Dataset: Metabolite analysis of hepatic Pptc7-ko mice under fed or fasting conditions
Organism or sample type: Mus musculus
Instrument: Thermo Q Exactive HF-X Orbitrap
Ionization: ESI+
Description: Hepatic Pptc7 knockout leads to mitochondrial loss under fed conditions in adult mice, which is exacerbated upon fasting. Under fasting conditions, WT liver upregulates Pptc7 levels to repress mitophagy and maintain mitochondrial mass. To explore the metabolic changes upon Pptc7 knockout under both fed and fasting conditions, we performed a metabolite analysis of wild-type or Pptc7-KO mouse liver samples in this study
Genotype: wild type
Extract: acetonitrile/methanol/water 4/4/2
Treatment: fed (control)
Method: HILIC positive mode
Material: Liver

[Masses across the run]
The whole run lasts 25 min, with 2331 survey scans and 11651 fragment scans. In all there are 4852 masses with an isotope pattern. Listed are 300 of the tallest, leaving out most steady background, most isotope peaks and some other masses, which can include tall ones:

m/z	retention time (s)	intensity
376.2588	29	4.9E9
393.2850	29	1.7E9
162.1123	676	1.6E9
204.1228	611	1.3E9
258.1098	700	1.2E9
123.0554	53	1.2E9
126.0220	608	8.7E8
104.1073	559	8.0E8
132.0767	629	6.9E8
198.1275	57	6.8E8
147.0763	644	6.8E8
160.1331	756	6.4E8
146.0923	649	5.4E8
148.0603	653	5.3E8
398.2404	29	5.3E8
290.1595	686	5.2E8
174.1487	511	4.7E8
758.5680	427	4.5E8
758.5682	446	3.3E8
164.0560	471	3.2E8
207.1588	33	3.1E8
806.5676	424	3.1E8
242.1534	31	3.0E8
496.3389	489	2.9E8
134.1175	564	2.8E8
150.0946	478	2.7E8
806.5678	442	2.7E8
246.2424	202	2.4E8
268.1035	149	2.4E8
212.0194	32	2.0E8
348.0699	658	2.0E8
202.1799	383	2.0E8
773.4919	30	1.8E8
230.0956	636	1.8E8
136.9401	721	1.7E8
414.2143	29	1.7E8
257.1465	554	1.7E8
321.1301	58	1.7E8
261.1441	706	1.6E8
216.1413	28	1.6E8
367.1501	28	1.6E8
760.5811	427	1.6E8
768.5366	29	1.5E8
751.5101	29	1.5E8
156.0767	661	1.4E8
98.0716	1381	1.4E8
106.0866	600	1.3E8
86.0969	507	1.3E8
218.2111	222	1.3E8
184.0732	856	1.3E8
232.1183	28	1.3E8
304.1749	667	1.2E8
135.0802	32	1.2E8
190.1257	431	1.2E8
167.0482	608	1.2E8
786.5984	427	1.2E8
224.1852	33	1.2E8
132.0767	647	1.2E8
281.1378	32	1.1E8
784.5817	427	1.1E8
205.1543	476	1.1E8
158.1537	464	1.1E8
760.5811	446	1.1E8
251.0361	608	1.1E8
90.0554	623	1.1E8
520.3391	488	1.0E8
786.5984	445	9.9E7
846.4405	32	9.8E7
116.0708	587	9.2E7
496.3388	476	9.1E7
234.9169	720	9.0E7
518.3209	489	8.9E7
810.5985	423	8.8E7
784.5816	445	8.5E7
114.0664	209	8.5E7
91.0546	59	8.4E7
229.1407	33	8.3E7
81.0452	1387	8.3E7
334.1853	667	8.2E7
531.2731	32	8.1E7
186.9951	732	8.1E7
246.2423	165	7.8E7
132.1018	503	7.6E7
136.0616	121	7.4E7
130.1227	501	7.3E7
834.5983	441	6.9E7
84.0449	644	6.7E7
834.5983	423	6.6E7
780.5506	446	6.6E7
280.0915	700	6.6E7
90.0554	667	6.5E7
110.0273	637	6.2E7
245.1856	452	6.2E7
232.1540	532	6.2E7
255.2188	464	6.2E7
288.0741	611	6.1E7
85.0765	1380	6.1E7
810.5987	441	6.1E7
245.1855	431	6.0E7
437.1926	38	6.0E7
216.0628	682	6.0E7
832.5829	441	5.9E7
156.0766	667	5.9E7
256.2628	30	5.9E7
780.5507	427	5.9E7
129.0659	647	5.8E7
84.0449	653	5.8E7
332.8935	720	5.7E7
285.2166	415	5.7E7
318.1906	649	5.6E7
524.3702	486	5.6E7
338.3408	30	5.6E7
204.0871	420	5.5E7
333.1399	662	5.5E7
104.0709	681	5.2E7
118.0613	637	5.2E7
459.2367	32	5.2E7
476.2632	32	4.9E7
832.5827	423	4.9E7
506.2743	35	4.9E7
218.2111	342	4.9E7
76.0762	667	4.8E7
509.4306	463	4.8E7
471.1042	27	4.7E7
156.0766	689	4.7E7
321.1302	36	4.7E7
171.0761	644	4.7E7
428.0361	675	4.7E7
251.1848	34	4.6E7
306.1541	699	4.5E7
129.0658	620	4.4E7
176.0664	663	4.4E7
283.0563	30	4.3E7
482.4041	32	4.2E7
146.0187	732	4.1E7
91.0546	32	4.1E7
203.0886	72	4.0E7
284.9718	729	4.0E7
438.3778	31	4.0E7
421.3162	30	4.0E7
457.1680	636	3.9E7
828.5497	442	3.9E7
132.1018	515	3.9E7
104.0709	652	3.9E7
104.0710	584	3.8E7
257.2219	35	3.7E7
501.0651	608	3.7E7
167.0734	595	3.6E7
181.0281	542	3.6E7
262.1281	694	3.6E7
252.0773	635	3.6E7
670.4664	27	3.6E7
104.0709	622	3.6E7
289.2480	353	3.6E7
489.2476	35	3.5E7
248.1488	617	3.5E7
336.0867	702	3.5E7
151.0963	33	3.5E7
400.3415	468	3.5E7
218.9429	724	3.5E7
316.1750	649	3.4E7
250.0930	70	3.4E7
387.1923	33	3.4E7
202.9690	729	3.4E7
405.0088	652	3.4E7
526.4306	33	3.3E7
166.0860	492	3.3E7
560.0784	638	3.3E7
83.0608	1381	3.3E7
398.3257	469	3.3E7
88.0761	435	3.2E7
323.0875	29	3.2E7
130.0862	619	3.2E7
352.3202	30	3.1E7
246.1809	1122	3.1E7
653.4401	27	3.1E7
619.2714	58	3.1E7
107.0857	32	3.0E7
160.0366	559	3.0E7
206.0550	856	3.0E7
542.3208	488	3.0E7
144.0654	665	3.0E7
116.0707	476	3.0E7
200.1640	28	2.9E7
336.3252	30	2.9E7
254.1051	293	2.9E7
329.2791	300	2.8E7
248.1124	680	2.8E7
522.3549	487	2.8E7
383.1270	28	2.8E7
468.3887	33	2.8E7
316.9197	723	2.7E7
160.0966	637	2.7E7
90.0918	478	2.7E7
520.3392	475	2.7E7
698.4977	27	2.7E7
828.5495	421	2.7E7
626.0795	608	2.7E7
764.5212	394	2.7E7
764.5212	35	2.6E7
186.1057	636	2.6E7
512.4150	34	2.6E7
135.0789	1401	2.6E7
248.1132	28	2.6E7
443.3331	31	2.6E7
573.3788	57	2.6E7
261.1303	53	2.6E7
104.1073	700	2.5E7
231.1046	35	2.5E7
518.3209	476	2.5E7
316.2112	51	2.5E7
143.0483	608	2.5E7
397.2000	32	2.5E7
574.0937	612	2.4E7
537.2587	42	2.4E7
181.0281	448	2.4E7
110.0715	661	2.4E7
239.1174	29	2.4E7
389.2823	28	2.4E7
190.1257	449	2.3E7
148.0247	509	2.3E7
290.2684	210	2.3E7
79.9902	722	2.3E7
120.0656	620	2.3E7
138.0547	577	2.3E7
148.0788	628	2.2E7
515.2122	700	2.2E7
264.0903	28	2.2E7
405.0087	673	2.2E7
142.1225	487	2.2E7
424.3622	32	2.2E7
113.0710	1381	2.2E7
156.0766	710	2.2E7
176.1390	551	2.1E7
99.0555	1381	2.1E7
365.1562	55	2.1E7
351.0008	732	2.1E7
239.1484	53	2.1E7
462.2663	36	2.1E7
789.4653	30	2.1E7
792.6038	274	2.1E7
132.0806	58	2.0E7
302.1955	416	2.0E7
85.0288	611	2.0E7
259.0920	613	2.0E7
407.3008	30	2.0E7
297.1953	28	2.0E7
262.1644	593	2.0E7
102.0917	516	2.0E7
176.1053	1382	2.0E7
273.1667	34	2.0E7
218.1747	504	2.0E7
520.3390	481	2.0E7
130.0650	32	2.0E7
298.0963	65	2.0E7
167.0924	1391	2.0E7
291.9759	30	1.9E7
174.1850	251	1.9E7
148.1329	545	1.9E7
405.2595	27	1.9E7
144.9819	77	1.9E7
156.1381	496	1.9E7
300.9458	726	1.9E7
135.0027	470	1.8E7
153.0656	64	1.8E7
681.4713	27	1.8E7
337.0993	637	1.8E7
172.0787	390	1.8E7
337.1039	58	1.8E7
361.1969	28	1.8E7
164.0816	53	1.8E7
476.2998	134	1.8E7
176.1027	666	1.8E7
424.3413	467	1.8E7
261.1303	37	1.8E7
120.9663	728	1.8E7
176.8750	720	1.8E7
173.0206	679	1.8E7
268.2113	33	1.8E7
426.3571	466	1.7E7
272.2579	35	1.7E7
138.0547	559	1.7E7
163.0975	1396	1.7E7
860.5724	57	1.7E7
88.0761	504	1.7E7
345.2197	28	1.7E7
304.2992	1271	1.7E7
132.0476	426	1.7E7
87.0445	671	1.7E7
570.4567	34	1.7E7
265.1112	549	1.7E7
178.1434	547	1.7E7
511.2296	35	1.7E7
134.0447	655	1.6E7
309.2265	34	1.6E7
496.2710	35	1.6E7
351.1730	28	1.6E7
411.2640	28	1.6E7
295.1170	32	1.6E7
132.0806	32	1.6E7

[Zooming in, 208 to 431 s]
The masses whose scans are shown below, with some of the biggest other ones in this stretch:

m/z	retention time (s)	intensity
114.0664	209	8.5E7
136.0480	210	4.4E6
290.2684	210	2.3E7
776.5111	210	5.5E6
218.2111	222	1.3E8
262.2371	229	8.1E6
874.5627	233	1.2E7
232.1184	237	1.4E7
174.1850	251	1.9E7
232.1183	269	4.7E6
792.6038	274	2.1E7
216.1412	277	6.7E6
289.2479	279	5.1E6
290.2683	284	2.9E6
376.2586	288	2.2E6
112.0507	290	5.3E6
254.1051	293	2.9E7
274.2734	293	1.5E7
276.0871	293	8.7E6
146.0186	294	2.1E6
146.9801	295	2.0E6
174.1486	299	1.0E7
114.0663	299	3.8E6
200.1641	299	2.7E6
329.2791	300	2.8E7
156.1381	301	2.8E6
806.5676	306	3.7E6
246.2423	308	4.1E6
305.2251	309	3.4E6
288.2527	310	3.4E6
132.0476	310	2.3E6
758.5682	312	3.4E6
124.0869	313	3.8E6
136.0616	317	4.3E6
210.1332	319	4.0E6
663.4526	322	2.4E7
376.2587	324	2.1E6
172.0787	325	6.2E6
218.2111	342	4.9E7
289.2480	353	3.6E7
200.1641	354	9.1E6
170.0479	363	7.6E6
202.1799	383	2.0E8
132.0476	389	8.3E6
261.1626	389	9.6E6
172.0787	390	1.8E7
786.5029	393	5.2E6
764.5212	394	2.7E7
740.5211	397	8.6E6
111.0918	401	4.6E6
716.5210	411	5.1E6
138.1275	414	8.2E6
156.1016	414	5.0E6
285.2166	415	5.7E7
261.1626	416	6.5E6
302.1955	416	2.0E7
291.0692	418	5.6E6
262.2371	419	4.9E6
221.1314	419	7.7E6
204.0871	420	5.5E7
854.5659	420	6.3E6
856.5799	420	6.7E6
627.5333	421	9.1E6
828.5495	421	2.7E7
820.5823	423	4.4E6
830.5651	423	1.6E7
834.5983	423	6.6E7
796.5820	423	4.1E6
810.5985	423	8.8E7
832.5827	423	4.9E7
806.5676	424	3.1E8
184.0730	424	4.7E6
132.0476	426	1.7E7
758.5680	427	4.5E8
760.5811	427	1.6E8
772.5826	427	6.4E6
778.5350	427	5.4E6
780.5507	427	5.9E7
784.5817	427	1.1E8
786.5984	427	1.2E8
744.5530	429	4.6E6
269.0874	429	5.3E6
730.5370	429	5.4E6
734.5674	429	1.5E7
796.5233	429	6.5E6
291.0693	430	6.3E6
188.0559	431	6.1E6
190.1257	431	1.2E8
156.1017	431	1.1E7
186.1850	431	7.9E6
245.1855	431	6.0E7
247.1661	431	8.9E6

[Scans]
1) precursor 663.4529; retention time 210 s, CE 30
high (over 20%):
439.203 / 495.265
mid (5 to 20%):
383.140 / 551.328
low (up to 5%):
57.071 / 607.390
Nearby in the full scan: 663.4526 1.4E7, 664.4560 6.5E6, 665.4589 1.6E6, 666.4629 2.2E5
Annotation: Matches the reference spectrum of Tris(2,4-di-tert-butylphenyl)phosphate. Formula C42H63O4P, ion [M+H]+, structure c1c(C(C)(C)C)ccc(OP(=O)(Oc2ccc(C(C)(C)C)cc2C(C)(C)C)Oc2ccc(C(C)(C)C)cc2C(C)(C)C)c1C(C)(C)C.
Fragment ions: m/z 383.140 C22H24O4P+ | m/z 439.203 C26H32O4P+ | m/z 495.265 C30H40O4P+ loss of C12H24 | m/z 551.328 C34H48O4P+ loss of C8H16

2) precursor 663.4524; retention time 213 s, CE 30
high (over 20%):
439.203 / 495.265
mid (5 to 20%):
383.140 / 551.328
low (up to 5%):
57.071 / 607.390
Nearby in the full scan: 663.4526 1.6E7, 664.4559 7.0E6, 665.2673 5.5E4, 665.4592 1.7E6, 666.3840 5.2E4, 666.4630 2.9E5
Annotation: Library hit: Tris(2,4-di-tert-butylphenyl)phosphate; C42H63O4P; [M+H]+; CC(C)(C)c1ccc(OP(=O)(Oc2ccc(C(C)(C)C)cc2C(C)(C)C)Oc2ccc(C(C)(C)C)cc2C(C)(C)C)c(C(C)(C)C)c1.
Fragment ions: m/z 383.140 C22H24O4P+ | m/z 439.203 C26H32O4P+ | m/z 495.265 C30H40O4P+ loss of C12H24 | m/z 551.328 C34H48O4P+ loss of C8H16 | m/z 607.390 C38H56O4P+ loss of C4H8

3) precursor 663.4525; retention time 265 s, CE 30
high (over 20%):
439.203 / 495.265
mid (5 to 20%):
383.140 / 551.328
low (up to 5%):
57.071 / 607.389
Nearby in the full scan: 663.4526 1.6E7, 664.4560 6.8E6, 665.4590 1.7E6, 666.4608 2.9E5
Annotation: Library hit: Tris(2,4-di-tert-butylphenyl)phosphate; C42H63O4P; [M+H]+; CC(C)(C)c1ccc(OP(=O)(Oc2ccc(C(C)(C)C)cc2C(C)(C)C)Oc2ccc(C(C)(C)C)cc2C(C)(C)C)c(C(C)(C)C)c1.
Fragment ions: m/z 383.140 C22H24O4P+ | m/z 439.203 C26H32O4P+ | m/z 495.265 C30H40O4P+ loss of C12H24 | m/z 551.328 C34H48O4P+ loss of C8H16

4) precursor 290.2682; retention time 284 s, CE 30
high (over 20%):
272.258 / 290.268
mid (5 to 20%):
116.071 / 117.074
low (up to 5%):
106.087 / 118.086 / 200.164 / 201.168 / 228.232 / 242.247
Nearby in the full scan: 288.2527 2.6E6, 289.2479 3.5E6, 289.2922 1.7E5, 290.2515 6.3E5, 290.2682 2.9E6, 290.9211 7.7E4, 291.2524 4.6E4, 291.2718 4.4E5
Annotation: Composition C16H36NO3+; not identified further. (p = 0.94).
Chance of each structure for C16H35NO3 [M+H]+: 1-[bis(2-hydroxyethyl)amino]dodecan-2-ol, CCCCCCCCCCC(O)CN(CCO)CCO 0.29 | none of these 0.71
Fragment ions: m/z 106.087 C4H12NO2+ loss of C12H24O | m/z 116.071 C5H10NO2+ | m/z 118.086 C5H12NO2+ loss of C11H24O | m/z 228.232 C14H30NO+ loss of C2H6O2 | m/z 242.247 C15H32NO+ loss of CH4O2 | m/z 272.258 C16H34NO2+ loss of H2O | m/z 290.268 C16H36NO3+ precursor

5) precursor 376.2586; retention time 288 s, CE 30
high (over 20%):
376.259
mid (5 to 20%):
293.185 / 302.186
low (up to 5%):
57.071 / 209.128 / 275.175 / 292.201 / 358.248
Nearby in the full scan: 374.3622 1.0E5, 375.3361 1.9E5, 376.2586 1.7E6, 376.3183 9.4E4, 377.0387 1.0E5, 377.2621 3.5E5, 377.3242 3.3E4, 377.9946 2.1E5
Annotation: Likely CC(C)(C)C(=O)Nc1cc(NC(=O)C(C)(C)C)cc(NC(=O)C(C)(C)C)c1 (C21H33N3O3, [M+H]+). (p = 0.76).
Chance of each structure for C21H33N3O3 [M+H]+: CC(C)(C)C(=O)Nc1cc(NC(=O)C(C)(C)C)cc(NC(=O)C(C)(C)C)c1 0.76 | none of these 0.24
Fragment ions: m/z 57.071 C4H9+ from *C(C)(C)C | m/z 209.128 C11H17N2O2+ loss of C10H17NO | m/z 275.175 C16H23N2O2+ from *c1cc(NC(=O)C(C)(C)C)cc(NC(=O)C(C)(C)C)c1 | m/z 292.201 C16H26N3O2+ from *Nc1cc(NC(=O)C(C)(C)C)cc(NC(=O)C(C)(C)C)c1 | m/z 293.185 C16H25N2O3+ loss of C5H9N | m/z 302.186 C17H24N3O2+ loss of C4H10O | m/z 358.248 C21H32N3O2+ loss of H2O | m/z 376.259 C21H34N3O3+ precursor

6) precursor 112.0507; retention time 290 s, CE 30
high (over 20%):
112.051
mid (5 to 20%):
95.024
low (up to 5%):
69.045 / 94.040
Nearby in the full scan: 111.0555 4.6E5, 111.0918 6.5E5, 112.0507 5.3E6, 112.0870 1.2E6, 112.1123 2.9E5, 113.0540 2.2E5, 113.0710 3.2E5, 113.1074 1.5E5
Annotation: Likely Cytosine, N=c1ccnc(O)[nH]1 (C4H5N3O, [M+H]+). (p = 0.90).
Chance of each structure for C4H5N3O [M+H]+: Cytosine, N=c1ccnc(O)[nH]1 0.90 | none of these 0.10
Fragment ions: m/z 69.045 C3H5N2+ loss of HNCO | m/z 94.040 C4H4N3+ loss of H2O | m/z 95.024 C4H3N2O+ loss of NH3 | m/z 112.051 C4H6N3O+ precursor

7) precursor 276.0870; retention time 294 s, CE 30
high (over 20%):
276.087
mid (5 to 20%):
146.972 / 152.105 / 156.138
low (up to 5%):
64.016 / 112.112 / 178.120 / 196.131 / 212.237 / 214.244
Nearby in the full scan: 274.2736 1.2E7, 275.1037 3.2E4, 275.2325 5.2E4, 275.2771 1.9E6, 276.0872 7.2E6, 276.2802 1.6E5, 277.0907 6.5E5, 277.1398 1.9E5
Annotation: Mass differences fit SO3 to 196.131.

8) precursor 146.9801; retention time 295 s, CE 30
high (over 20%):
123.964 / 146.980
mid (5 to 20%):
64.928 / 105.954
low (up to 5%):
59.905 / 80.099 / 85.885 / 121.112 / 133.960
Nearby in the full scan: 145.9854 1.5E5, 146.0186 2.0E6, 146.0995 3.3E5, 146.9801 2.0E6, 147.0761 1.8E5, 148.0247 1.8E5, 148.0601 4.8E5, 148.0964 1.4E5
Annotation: Likely magnesium adduct ion: MgC2H4N2O2Cl+. (p = 0.69)

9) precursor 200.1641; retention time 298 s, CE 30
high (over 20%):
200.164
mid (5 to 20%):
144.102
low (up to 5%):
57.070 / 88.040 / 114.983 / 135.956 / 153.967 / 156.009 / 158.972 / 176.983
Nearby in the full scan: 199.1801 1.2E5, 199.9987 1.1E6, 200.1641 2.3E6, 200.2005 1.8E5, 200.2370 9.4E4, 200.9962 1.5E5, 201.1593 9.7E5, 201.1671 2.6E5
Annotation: Ion formula probably C11H22NO2+. May be an in-source fragment. (p = 0.75).
Fragment ions: m/z 57.070 C4H9+ loss of C7H13NO2 | m/z 88.040 C3H6NO2+ loss of C8H16 | m/z 144.102 C7H14NO2+ loss of C4H8 | m/z 200.164 C11H22NO2+ precursor

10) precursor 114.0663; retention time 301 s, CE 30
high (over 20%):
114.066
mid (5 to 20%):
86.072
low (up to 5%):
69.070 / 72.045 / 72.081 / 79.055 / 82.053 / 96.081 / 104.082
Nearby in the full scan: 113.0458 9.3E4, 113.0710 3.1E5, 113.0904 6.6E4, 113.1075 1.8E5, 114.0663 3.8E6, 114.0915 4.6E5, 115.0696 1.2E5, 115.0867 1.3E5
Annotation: [M+H]+ of C4H7N3O; a weak lead is Creatinine, CN1CC(=O)NC1=N or something close to it. (p = 0.53).
Chance of each structure: Creatinine, CN1CC(=O)NC1=N as [M+H]+ 0.27 | Creatine, CN(CC(=O)O)C(=N)N as [M+H-H2O]+ 0.07 | none of these 0.66
Fragment ions: m/z 72.045 C3H6NO+ loss of CH2N2 | m/z 86.072 C3H8N3+ loss of CO | m/z 114.066 C4H8N3O+ precursor

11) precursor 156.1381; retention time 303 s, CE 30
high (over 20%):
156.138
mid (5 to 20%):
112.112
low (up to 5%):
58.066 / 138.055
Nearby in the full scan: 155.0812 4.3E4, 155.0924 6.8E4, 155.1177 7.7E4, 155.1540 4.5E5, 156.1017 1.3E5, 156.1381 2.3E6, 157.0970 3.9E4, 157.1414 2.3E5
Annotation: Composition C9H18NO+; not identified further. (p = 0.98).
Fragment ions: m/z 58.066 C3H8N+ loss of C6H10O | m/z 112.112 C7H14N+ loss of C2H4O | m/z 156.138 C9H18NO+ precursor

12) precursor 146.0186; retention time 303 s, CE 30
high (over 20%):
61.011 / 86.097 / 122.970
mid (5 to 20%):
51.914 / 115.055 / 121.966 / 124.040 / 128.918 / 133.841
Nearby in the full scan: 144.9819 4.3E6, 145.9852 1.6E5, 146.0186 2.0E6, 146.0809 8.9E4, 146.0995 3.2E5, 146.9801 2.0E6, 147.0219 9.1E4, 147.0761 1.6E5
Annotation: No annotation.

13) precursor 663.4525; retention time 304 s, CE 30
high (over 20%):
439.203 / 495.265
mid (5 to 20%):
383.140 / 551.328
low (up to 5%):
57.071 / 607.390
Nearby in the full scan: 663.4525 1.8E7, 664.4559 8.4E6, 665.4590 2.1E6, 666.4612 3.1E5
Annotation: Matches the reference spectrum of Tris(2,4-di-tert-butylphenyl)phosphate. Formula C42H63O4P, ion [M+H]+, structure CC(C)(C)c1ccc(OP(=O)(Oc2ccc(C(C)(C)C)cc2C(C)(C)C)Oc2ccc(C(C)(C)C)cc2C(C)(C)C)c(C(C)(C)C)c1.
Fragment ions: m/z 439.203 C26H32O4P+ | m/z 495.265 C30H40O4P+ loss of C12H24 | m/z 551.328 C34H48O4P+ loss of C8H16

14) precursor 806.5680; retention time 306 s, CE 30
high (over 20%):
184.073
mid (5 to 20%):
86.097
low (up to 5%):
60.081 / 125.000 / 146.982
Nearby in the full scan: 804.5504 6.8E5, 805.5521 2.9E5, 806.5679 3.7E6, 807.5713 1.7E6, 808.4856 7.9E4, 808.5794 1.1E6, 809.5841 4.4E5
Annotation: [M+H]+ of PC 38:6, C46H80NO8P (rule-based lipid annotation).
Fragment ions: m/z 86.097 C5H12N+ | m/z 184.073 C5H15NO4P+

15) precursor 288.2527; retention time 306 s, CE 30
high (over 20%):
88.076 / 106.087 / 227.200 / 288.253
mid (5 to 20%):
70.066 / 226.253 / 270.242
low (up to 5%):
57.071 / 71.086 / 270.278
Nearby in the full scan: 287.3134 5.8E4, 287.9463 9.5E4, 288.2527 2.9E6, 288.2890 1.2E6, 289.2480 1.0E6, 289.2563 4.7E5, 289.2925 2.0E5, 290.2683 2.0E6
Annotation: Putatively Lauryl diethanolamide (C16H33NO3, [M+H]+): CCCCCCCCCCCC(=O)N(CCO)CCO Branching and double-bond position are not determined by this spectrum.
Fragment ions: m/z 70.066 C4H8N+ | m/z 71.086 C5H11+ | m/z 88.076 C4H10NO+ | m/z 106.087 C4H12NO2+ loss of C12H22O | m/z 227.200 C14H27O2+ loss of C2H7NO | m/z 270.242 C16H32NO2+ loss of H2O | m/z 288.253 C16H34NO3+ precursor

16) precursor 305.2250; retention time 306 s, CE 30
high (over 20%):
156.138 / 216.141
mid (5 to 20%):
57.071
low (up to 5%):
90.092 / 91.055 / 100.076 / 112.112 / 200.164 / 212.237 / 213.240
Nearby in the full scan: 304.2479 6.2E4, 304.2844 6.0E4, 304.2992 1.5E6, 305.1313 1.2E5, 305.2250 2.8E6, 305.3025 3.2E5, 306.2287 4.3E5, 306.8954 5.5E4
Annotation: Formula only (level 4): C15H32N2O2S, [M+H]+.
Fragment ions: m/z 57.071 C4H9+ | m/z 112.112 C7H14N+ loss of C8H19NO2S | m/z 156.138 C9H18NO+ loss of C6H15NOS | m/z 216.141 C11H22NOS+ loss of C4H11NO

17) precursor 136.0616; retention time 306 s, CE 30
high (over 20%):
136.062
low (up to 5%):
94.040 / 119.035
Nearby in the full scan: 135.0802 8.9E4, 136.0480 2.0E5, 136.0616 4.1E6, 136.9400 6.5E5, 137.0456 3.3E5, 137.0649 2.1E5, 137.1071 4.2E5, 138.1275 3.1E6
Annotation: Composition C5H6N5+; not identified further. May be an in-source fragment. (p = 1.00).
Fragment ions: m/z 94.040 C4H4N3+ loss of CH2N2 | m/z 119.035 C5H3N4+ loss of NH3 | m/z 136.062 C5H6N5+ precursor

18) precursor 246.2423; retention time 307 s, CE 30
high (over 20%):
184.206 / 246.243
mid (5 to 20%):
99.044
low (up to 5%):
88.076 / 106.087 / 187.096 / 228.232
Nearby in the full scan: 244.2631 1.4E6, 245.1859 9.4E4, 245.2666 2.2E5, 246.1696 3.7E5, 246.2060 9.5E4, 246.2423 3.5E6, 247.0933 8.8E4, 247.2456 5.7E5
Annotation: Composition C14H32NO2+; not identified further. (p = 1.00).
Fragment ions: m/z 184.206 C12H26N+ loss of C2H6O2 | m/z 246.243 C14H32NO2+ precursor

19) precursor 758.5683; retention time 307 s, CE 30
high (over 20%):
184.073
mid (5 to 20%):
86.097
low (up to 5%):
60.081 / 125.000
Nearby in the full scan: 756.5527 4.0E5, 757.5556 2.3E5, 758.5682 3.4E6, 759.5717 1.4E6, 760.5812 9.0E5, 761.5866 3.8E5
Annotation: Lipid PC 34:2 (C42H80NO8P, [M+H]+); chains and positions are not fixed. (p = 0.99).
Fragment ions: m/z 86.097 C5H12N+ | m/z 184.073 C5H15NO4P+

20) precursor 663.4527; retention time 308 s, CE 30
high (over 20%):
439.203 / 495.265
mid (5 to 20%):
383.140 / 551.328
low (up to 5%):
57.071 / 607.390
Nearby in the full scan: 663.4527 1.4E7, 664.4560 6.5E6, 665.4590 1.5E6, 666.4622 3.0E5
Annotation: Neutral formula C42H63O4P ([M+H]+); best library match Tris(2,4-di-tert-butylphenyl)phosphate, SMILES CC(C)(C)c1ccc(OP(=O)(Oc2ccc(C(C)(C)C)cc2C(C)(C)C)Oc2ccc(C(C)(C)C)cc2C(C)(C)C)c(C(C)(C)C)c1.
Fragment ions: m/z 383.140 C22H24O4P+ | m/z 439.203 C26H32O4P+ | m/z 495.265 C30H40O4P+ loss of C12H24 | m/z 551.328 C34H48O4P+ loss of C8H16

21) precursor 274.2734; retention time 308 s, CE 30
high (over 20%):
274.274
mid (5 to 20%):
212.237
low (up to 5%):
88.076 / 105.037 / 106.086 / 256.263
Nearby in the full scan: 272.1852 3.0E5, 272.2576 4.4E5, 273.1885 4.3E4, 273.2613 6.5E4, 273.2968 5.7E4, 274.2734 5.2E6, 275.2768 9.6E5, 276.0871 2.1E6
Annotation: C16H36NO2+; most likely C16H35NO2 as [M+H]+. No structure assigned. (p = 0.78).
Chance of each structure for C16H35NO2 [M+H]+: Lauryldiethanolamine, CCCCCCCCCCCCN(CCO)CCO 0.32 | none of these 0.68
Fragment ions: m/z 88.076 C4H10NO+ loss of C12H26O | m/z 106.086 C4H12NO2+ loss of C12H24 | m/z 212.237 C14H30N+ loss of C2H6O2 | m/z 256.263 C16H34NO+ loss of H2O | m/z 274.274 C16H36NO2+ precursor

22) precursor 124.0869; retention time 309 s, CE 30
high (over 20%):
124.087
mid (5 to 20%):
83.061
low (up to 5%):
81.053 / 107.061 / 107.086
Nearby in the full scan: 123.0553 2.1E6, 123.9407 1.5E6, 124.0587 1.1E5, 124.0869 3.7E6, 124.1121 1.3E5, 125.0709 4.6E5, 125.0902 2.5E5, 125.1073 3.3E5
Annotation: Composition C6H10N3+; not identified further. (p = 1.00).
Fragment ions: m/z 83.061 C4H7N2+ loss of C2H3N | m/z 107.061 C6H7N2+ loss of NH3 | m/z 124.087 C6H10N3+ precursor

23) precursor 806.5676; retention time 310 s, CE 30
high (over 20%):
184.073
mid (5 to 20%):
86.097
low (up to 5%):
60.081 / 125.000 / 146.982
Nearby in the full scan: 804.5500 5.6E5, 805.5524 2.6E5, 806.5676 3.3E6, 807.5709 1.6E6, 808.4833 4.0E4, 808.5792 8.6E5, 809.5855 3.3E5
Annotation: phosphatidylcholine; PC 38:6; C46H80NO8P; [M+H]+.
Fragment ions: m/z 86.097 C5H12N+ | m/z 184.073 C5H15NO4P+

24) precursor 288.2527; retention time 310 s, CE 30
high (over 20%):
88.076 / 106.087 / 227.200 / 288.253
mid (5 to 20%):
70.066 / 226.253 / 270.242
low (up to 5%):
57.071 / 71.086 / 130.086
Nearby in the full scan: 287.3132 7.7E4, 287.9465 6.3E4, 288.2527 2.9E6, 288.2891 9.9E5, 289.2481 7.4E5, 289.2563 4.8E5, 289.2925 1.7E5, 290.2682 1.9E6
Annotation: Level 2: Lauryl diethanolamide | C16H33NO3 | [M+H]+ | CCCCCCCCCCCC(=O)N(CCO)CCO Chain, branch and double-bond positions are not determined.
Fragment ions: m/z 70.066 C4H8N+ | m/z 71.086 C5H11+ | m/z 88.076 C4H10NO+ | m/z 106.087 C4H12NO2+ loss of C12H22O | m/z 227.200 C14H27O2+ loss of C2H7NO | m/z 270.242 C16H32NO2+ loss of H2O | m/z 288.253 C16H34NO3+ precursor

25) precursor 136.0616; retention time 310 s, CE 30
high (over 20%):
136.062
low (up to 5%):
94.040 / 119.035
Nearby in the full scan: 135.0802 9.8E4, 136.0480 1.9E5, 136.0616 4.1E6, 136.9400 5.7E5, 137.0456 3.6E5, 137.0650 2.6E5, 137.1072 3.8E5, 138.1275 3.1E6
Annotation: Composition C5H6N5+; not identified further. May be an in-source fragment. (p = 1.00).
Fragment ions: m/z 94.040 C4H4N3+ loss of CH2N2 | m/z 119.035 C5H3N4+ loss of NH3 | m/z 136.062 C5H6N5+ precursor

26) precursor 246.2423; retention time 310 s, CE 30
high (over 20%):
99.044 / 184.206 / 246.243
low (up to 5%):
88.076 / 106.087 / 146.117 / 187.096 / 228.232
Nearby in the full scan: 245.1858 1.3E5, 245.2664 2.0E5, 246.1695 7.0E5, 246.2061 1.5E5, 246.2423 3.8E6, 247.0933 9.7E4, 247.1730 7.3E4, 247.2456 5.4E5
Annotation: Composition C14H32NO2+; not identified further. (p = 1.00).
Fragment ions: m/z 184.206 C12H26N+ loss of C2H6O2 | m/z 246.243 C14H32NO2+ precursor

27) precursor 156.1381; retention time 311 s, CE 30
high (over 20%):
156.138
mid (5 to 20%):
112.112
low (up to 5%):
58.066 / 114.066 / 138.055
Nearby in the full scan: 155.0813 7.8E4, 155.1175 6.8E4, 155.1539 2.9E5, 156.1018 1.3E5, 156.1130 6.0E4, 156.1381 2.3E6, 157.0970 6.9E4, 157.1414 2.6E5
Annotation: Composition C9H18NO+; not identified further. (p = 0.98).
Fragment ions: m/z 58.066 C3H8N+ loss of C6H10O | m/z 112.112 C7H14N+ loss of C2H4O | m/z 156.138 C9H18NO+ precursor

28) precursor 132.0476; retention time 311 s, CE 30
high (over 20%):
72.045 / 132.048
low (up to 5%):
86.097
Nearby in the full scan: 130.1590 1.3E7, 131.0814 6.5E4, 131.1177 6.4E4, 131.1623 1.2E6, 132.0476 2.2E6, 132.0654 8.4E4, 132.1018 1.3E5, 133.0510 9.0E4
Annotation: C5H10NOS+; most likely C5H9NOS as [M+H]+. No structure assigned. (p = 0.87).
Fragment ions: m/z 72.045 C3H6NO+ loss of C2H4S | m/z 132.048 C5H10NOS+ precursor

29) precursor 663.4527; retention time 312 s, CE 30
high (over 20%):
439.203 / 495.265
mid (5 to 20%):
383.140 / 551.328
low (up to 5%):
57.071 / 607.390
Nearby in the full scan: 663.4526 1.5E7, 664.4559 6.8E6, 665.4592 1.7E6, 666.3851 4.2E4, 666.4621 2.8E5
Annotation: C42H63O4P, seen as [M+H]+. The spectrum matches Tris(2,4-di-tert-butylphenyl)phosphate, CC(C)(C)c1ccc(OP(=O)(Oc2ccc(C(C)(C)C)cc2C(C)(C)C)Oc2ccc(C(C)(C)C)cc2C(C)(C)C)c(C(C)(C)C)c1 (MSI level 2).
Fragment ions: m/z 439.203 C26H32O4P+ | m/z 495.265 C30H40O4P+ loss of C12H24 | m/z 551.328 C34H48O4P+ loss of C8H16

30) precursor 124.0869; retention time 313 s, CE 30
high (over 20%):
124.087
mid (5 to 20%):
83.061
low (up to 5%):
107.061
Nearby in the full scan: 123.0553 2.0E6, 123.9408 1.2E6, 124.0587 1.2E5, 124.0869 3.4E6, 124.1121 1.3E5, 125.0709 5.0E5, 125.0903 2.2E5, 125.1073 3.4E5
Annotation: Composition C6H10N3+; not identified further. This scan alone may not settle the call. (p = 0.98).
Fragment ions: m/z 83.061 C4H7N2+ loss of C2H3N | m/z 107.061 C6H7N2+ loss of NH3 | m/z 124.087 C6H10N3+ precursor

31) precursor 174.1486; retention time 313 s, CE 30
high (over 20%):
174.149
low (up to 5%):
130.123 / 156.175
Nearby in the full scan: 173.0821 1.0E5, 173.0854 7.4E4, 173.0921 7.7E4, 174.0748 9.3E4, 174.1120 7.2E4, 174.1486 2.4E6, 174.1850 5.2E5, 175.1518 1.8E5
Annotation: Composition C9H20NO2+; not identified further. (p = 1.00).
Fragment ions: m/z 130.123 C7H16NO+ loss of C2H4O | m/z 174.149 C9H20NO2+ precursor

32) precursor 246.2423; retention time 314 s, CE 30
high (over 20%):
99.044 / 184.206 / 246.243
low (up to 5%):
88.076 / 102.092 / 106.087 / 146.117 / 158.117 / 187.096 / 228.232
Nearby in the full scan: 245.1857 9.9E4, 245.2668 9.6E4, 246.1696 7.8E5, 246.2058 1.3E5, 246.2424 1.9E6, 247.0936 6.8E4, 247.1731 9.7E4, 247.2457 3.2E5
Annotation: Composition C14H32NO2+; not identified further. (p = 0.99).
Fragment ions: m/z 106.087 C4H12NO2+ loss of C10H20 | m/z 184.206 C12H26N+ loss of C2H6O2 | m/z 228.232 C14H30NO+ loss of H2O | m/z 246.243 C14H32NO2+ precursor

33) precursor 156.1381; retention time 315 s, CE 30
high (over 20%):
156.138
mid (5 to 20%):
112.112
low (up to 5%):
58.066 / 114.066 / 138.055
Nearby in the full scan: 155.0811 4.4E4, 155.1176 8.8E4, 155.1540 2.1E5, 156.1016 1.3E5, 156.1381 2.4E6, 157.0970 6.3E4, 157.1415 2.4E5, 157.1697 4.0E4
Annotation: Composition C9H18NO+; not identified further. (p = 0.98).
Fragment ions: m/z 58.066 C3H8N+ loss of C6H10O | m/z 112.112 C7H14N+ loss of C2H4O | m/z 156.138 C9H18NO+ precursor

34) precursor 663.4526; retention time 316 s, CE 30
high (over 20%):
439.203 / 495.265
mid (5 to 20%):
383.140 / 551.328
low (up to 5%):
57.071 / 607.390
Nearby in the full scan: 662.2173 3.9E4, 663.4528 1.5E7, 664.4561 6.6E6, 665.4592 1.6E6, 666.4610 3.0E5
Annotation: Neutral formula C42H63O4P ([M+H]+); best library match Tris(2,4-di-tert-butylphenyl)phosphate, SMILES c1cc(OP(=O)(Oc2ccc(C(C)(C)C)cc2C(C)(C)C)Oc2ccc(C(C)(C)C)cc2C(C)(C)C)c(C(C)(C)C)cc1C(C)(C)C.
Fragment ions: m/z 383.140 C22H24O4P+ | m/z 439.203 C26H32O4P+ | m/z 495.265 C30H40O4P+ loss of C12H24 | m/z 551.328 C34H48O4P+ loss of C8H16

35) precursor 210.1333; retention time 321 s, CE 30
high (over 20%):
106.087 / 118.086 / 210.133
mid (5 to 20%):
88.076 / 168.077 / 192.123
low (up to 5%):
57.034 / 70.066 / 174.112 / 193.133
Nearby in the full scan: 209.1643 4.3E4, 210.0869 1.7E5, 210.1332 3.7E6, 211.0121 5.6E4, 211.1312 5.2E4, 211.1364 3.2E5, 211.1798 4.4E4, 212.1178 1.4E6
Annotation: Likely bis-tris, OCCN(CCO)C(CO)(CO)CO (C8H19NO5, [M+H]+). (p = 0.86).
Chance of each structure for C8H19NO5 [M+H]+: bis-tris, OCCN(CCO)C(CO)(CO)CO 0.86 | none of these 0.14
Fragment ions: m/z 88.076 C4H10NO+ loss of C4H10O4 | m/z 106.087 C4H12NO2+ from *N(CCO)CCO | m/z 118.086 C5H12NO2+ loss of C3H8O3 | m/z 192.123 C8H18NO4+ loss of H2O | m/z 210.133 C8H20NO5+ precursor

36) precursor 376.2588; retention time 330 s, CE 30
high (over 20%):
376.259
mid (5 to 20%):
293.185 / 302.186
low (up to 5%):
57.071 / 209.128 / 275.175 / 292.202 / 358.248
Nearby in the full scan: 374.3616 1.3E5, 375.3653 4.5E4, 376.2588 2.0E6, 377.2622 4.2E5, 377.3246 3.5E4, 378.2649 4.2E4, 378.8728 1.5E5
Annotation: Likely CC(C)(C)C(=O)Nc1cc(NC(=O)C(C)(C)C)cc(NC(=O)C(C)(C)C)c1 (C21H33N3O3, [M+H]+). (p = 0.76).
Chance of each structure for C21H33N3O3 [M+H]+: CC(C)(C)C(=O)Nc1cc(NC(=O)C(C)(C)C)cc(NC(=O)C(C)(C)C)c1 0.76 | none of these 0.24
Fragment ions: m/z 57.071 C4H9+ from *C(C)(C)C | m/z 209.128 C11H17N2O2+ loss of C10H17NO | m/z 275.175 C16H23N2O2+ from *c1cc(NC(=O)C(C)(C)C)cc(NC(=O)C(C)(C)C)c1 | m/z 292.202 C16H26N3O2+ from *Nc1cc(NC(=O)C(C)(C)C)cc(NC(=O)C(C)(C)C)c1 | m/z 293.185 C16H25N2O3+ loss of C5H9N | m/z 302.186 C17H24N3O2+ loss of C4H10O | m/z 358.248 C21H32N3O2+ loss of H2O | m/z 376.259 C21H34N3O3+ precursor

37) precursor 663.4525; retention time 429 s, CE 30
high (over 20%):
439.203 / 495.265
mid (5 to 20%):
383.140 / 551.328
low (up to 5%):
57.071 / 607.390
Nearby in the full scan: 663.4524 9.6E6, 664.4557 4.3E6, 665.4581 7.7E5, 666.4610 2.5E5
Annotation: [M+H]+, C42H63O4P, c1cc(OP(=O)(Oc2ccc(C(C)(C)C)cc2C(C)(C)C)Oc2ccc(C(C)(C)C)cc2C(C)(C)C)c(C(C)(C)C)cc1C(C)(C)C, Tris(2,4-di-tert-butylphenyl)phosphate [level 2].
Fragment ions: m/z 439.203 C26H32O4P+ | m/z 495.265 C30H40O4P+ loss of C12H24 | m/z 551.328 C34H48O4P+ loss of C8H16 | m/z 607.390 C38H56O4P+ loss of C4H8

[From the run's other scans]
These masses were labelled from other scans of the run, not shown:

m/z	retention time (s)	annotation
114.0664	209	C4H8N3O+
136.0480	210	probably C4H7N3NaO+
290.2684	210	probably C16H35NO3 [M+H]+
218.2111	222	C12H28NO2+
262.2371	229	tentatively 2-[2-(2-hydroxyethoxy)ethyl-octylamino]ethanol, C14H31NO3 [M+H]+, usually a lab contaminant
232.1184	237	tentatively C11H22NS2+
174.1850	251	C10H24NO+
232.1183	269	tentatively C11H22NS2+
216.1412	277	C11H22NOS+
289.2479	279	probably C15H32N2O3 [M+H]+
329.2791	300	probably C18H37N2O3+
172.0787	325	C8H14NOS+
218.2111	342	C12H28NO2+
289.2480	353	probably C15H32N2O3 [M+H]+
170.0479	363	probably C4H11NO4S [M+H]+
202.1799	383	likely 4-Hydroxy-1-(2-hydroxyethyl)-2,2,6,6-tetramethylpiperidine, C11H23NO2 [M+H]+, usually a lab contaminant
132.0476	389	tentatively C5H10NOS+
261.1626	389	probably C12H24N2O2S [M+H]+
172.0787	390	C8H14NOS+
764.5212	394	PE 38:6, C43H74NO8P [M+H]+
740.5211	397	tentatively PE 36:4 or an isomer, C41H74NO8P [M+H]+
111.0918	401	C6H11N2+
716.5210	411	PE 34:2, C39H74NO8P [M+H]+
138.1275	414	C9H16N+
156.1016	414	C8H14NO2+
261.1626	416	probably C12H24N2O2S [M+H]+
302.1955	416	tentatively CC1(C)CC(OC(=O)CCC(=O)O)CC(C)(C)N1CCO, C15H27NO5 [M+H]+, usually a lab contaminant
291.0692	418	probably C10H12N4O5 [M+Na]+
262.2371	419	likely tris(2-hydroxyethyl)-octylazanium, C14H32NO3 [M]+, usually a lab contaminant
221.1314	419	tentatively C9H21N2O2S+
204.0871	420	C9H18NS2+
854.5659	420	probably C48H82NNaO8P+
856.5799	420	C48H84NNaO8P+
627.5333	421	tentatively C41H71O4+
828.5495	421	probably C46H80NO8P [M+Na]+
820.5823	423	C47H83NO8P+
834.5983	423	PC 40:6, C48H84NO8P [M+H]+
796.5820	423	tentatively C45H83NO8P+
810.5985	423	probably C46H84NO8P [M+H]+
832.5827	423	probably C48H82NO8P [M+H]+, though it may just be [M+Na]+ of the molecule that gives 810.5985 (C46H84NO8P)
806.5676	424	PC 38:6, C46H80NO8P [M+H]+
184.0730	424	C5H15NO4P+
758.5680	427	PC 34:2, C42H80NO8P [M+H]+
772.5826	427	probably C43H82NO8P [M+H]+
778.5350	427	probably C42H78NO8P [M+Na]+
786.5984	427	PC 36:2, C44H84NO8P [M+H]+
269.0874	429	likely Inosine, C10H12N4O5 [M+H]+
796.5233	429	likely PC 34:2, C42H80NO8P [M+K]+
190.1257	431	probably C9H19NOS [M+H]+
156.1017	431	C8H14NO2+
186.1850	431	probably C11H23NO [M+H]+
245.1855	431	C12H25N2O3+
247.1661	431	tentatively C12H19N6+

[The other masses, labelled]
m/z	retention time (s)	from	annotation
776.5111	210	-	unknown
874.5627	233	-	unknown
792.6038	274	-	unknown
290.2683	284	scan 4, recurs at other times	C16H36NO3+ (perhaps background, or a peak's tail)
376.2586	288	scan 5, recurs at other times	likely CC(C)(C)C(=O)Nc1cc(NC(=O)C(C)(C)C)cc(NC(=O)C(C)(C)C)c1, C21H33N3O3 [M+H]+, usually a lab contaminant (perhaps background, or a peak's tail)
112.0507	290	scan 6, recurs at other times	likely Cytosine, C4H5N3O [M+H]+ (perhaps background, or a peak's tail)
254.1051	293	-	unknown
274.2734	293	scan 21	probably C16H35NO2 [M+H]+
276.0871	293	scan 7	unknown
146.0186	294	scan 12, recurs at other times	unknown (perhaps background, or a peak's tail)
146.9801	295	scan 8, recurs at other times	probably a magnesium adduct ion (perhaps background, or a peak's tail)
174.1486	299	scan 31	C9H20NO2+
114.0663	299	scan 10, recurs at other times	tentatively Creatinine or an isomer, C4H7N3O [M+H]+ (perhaps background, or a peak's tail)
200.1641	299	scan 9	tentatively C11H22NO2+
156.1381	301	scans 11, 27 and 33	C9H18NO+
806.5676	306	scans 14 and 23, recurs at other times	PC 38:6, C46H80NO8P [M+H]+ (perhaps background, or a peak's tail)
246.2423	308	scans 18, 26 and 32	C14H32NO2+
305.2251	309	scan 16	probably C15H32N2O2S [M+H]+
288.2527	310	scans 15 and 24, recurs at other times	putatively Lauryl diethanolamide or an isomer, C16H33NO3 [M+H]+, usually a lab contaminant (perhaps background, or a peak's tail)
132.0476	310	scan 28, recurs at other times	probably C5H9NOS [M+H]+ (perhaps background, or a peak's tail)
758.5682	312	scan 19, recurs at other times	PC 34:2, C42H80NO8P [M+H]+ (perhaps background, or a peak's tail)
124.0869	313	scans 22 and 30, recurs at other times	C6H10N3+ (perhaps background, or a peak's tail)
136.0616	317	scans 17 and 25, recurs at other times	C5H6N5+ (perhaps background, or a peak's tail)
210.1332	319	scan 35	likely bis-tris, C8H19NO5 [M+H]+, usually a lab contaminant
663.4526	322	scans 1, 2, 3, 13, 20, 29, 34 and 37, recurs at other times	putatively Tris(2,4-di-tert-butylphenyl)phosphate, C42H63O4P [M+H]+, usually a lab contaminant (perhaps background, or a peak's tail)
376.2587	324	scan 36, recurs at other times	likely CC(C)(C)C(=O)Nc1cc(NC(=O)C(C)(C)C)cc(NC(=O)C(C)(C)C)c1, C21H33N3O3 [M+H]+, usually a lab contaminant (perhaps background, or a peak's tail)
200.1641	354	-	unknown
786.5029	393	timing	probably [M+Na]+ of the molecule that gives 764.5212 (PE 38:6)
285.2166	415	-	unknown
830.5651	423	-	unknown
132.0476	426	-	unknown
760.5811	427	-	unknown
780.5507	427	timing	probably [M+Na]+ of the molecule that gives 758.5680 (PC 34:2)
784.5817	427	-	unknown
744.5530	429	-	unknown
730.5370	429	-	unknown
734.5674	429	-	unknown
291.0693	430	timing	probably [M+Na]+ of the molecule that gives 269.0874 (likely Inosine)
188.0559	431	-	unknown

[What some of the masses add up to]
- At 394 s, 2 masses probably come from one molecule, PE 38:6 (C43H74NO8P): 764.5212 [M+H]+ and 786.5029 [M+Na]+.
- At 427 s, 2 masses probably come from one molecule, PC 34:2 (C42H80NO8P): 758.5680 [M+H]+ and 780.5507 [M+Na]+.
- At 429 s, 2 masses probably come from one molecule, likely Inosine (C10H12N4O5): 269.0874 [M+H]+ and 291.0693 [M+Na]+.